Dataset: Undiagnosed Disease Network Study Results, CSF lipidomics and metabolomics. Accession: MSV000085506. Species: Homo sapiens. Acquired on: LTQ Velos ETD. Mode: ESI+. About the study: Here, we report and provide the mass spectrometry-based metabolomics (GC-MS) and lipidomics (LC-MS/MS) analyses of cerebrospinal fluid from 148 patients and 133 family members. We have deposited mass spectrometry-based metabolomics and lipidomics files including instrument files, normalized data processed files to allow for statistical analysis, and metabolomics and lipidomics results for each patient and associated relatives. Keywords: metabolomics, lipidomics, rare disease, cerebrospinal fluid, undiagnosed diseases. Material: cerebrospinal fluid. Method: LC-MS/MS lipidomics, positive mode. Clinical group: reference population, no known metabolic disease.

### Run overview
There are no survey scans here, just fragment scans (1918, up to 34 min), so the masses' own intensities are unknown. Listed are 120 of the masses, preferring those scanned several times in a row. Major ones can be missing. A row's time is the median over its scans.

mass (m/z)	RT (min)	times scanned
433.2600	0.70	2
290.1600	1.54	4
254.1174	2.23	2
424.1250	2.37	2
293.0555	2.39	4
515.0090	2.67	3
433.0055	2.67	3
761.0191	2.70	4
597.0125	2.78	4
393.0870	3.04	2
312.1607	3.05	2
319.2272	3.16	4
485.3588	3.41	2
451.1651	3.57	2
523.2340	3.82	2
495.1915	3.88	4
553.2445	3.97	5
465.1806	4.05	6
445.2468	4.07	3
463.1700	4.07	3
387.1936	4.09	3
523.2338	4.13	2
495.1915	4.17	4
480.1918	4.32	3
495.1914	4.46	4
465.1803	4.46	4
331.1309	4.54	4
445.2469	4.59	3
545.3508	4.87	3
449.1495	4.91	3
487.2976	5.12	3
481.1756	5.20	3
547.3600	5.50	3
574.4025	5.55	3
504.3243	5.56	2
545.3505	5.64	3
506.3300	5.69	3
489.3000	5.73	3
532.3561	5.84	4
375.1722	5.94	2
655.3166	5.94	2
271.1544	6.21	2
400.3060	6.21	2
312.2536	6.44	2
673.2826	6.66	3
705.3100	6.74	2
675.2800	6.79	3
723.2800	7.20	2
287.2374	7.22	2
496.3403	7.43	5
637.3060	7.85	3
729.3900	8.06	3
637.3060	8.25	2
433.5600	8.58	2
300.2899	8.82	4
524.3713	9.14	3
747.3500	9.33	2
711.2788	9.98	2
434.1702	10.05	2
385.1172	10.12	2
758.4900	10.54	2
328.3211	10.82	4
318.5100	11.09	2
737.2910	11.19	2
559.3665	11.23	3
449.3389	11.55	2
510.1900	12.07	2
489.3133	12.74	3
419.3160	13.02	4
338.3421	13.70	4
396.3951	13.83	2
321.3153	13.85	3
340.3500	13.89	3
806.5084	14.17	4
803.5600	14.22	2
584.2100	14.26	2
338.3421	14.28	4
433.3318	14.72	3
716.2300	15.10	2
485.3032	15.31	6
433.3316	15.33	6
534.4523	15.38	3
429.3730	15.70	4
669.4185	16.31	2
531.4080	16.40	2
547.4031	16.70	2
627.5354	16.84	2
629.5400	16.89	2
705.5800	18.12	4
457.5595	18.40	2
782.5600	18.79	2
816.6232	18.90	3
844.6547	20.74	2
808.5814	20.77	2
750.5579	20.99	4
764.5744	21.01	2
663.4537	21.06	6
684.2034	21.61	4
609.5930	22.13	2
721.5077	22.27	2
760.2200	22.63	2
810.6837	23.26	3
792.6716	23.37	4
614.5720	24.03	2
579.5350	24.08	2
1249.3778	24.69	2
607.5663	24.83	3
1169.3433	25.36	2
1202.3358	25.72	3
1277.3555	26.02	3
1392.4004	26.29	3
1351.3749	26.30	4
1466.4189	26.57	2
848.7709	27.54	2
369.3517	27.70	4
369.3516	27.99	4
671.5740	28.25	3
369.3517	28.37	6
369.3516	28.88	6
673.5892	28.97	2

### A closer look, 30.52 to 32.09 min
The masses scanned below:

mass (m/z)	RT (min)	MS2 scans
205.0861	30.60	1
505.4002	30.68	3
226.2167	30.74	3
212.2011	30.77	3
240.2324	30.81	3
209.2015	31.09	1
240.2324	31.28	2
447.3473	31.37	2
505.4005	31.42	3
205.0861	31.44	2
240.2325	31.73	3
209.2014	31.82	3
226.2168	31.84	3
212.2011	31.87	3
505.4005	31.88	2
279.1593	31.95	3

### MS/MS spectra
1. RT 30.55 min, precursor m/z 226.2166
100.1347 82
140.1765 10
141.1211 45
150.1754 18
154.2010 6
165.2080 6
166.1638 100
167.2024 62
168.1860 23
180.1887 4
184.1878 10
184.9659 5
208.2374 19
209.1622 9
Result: Ion formula probably C14H28NO+. A better scan would help confirm this.

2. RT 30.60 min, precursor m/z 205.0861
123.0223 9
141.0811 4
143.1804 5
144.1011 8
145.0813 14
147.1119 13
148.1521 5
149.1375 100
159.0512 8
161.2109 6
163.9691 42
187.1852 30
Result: Ion formula probably C12H13O3+. A better scan would help confirm this. Some main peaks are unassigned, so the spectrum may be mixed.

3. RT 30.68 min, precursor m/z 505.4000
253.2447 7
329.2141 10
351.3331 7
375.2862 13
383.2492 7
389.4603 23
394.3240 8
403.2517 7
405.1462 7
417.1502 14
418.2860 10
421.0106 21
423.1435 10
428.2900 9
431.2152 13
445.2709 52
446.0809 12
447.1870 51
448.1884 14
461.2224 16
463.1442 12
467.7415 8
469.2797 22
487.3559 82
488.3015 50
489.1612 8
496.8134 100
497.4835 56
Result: Ion formula probably C30H53N2O4+. A better scan would help confirm this.

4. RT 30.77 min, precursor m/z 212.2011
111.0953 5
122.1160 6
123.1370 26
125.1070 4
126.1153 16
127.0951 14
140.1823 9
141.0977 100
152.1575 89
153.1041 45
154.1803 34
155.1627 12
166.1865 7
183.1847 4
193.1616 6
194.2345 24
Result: Ion formula probably C13H26NO+.

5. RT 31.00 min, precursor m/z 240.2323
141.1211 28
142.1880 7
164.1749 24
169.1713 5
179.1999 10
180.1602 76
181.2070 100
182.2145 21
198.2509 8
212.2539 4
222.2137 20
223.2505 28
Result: Ion formula probably C15H30NO+. A better scan would help confirm this.

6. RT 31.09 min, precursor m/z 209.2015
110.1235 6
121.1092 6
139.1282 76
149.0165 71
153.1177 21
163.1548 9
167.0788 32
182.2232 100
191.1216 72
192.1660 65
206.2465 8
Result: Likely siloxane background ion. A better scan would help confirm this. Estimated probability 0.93.

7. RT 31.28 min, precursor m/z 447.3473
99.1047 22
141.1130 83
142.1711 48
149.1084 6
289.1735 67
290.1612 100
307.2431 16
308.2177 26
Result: Ion formula probably C28H47O4+. A better scan would help confirm this. Some main peaks are unassigned, so the spectrum may be mixed.

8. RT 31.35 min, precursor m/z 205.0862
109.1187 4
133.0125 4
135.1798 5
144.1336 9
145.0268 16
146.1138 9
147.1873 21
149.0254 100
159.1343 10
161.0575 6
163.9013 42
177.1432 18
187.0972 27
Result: Composition C12H13O3+; not identified further. A better scan would help confirm this. Some main peaks are unassigned, so the spectrum may be mixed.

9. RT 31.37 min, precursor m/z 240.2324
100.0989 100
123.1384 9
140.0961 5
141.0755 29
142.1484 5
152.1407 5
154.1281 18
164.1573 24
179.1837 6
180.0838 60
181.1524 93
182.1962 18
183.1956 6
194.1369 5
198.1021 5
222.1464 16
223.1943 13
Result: Ion formula probably C15H30NO+. A better scan would help confirm this.

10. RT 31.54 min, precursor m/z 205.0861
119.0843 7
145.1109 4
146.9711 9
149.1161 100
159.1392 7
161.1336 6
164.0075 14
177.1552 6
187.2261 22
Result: Composition C12H13O3+; not identified further. A better scan would help confirm this. Some main peaks are unassigned, so the spectrum may be mixed.

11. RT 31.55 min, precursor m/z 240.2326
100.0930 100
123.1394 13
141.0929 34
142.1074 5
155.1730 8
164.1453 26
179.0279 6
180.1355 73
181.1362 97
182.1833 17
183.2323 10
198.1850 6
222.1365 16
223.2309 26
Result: Ion formula probably C15H30NO+. A better scan would help confirm this.

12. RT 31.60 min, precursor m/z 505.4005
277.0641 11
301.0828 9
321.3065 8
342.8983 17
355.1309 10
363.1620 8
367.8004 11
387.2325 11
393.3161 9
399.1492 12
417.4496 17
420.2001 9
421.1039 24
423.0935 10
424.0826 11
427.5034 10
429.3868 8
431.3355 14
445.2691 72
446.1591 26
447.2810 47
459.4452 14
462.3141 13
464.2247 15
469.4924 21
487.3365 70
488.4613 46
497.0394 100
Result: Ion formula probably C30H53N2O4+. A better scan would help confirm this. Some main peaks are unassigned, so the spectrum may be mixed.

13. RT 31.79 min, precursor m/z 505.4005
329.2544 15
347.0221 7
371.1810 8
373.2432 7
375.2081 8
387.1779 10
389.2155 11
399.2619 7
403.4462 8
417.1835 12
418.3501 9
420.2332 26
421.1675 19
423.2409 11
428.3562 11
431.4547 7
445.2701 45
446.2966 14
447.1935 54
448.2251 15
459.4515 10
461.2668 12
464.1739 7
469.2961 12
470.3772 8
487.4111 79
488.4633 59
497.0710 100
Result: Ion formula probably C30H53N2O4+. A better scan would help confirm this. Some main peaks are unassigned, so the spectrum may be mixed.

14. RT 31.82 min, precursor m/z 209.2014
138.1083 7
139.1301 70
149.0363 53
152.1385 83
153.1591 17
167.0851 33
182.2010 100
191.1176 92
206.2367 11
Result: Ion formula probably C13H25N2+. A better scan would help confirm this.

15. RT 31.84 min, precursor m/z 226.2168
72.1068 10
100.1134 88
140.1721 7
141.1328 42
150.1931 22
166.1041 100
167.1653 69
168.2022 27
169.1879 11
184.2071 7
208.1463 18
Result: Ion formula probably C14H28NO+. A better scan would help confirm this.

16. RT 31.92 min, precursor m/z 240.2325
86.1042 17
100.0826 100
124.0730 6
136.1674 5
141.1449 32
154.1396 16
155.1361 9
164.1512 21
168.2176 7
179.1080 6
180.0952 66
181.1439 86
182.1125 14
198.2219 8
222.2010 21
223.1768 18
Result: Ion formula probably C15H30NO+. A better scan would help confirm this.

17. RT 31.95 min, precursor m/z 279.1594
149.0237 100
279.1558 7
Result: Ion C16H23O4+, likely [M+H]+ of C16H22O4; structure open. Estimated probability 0.86. Class: Benzene and substituted derivatives.
Peaks:
149.0237 C8H5O3+
Possible structures for C16H22O4 [M+H]+ (probability):
Dibutyl phthalate, CCCCOC(=O)c1ccccc1C(=O)OCCCC 0.30
Octyl hydrogen phthalate, CCCCCCCCOC(=O)c1ccccc1C(=O)O 0.06
Diisobutyl phthalate, CC(C)COC(=O)c1ccccc1C(=O)OCC(C)C 0.06
other 0.58

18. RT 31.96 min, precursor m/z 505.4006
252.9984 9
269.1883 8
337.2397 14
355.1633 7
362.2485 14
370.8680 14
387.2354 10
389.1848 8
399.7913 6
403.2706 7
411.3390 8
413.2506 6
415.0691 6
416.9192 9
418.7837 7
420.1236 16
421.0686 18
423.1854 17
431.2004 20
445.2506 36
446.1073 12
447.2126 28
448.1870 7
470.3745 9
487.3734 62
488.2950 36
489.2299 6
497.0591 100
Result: Ion formula probably C30H53N2O4+. A better scan would help confirm this.

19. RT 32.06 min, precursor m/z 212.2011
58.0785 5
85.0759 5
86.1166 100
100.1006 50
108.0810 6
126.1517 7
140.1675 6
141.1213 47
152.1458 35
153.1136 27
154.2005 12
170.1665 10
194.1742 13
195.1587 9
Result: No formula scored well. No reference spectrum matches.

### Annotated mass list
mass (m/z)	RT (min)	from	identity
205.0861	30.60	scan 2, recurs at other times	tentatively C12H13O3+ (the spectrum may be mixed) (perhaps background, or a peak's tail)
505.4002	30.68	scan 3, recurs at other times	tentatively C30H53N2O4+ (perhaps background, or a peak's tail)
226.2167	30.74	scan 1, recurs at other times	tentatively C14H28NO+ (perhaps background, or a peak's tail)
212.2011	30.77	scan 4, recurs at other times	tentatively C13H26NO+ (perhaps background, or a peak's tail)
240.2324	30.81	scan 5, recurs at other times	tentatively C15H30NO+ (perhaps background, or a peak's tail)
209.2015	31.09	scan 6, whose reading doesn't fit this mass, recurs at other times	unknown (perhaps background, or a peak's tail)
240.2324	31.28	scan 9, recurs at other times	tentatively C15H30NO+ (perhaps background, or a peak's tail)
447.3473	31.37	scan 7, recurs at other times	tentatively C28H47O4+ (the spectrum may be mixed) (perhaps background, or a peak's tail)
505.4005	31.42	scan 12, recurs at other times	tentatively C30H53N2O4+ (the spectrum may be mixed) (perhaps background, or a peak's tail)
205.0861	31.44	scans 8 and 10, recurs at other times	probably C12H13O3+ (the spectrum may be mixed) (perhaps background, or a peak's tail)
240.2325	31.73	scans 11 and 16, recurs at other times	tentatively C15H30NO+ (perhaps background, or a peak's tail)
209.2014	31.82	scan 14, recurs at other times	tentatively C13H25N2+ (perhaps background, or a peak's tail)
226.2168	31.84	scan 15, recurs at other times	tentatively C14H28NO+ (perhaps background, or a peak's tail)
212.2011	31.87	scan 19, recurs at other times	unknown (perhaps background, or a peak's tail)
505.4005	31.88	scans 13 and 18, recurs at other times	tentatively C30H53N2O4+ (the spectrum may be mixed) (perhaps background, or a peak's tail)
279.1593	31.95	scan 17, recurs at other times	probably C16H22O4 [M+H]+ (perhaps background, or a peak's tail)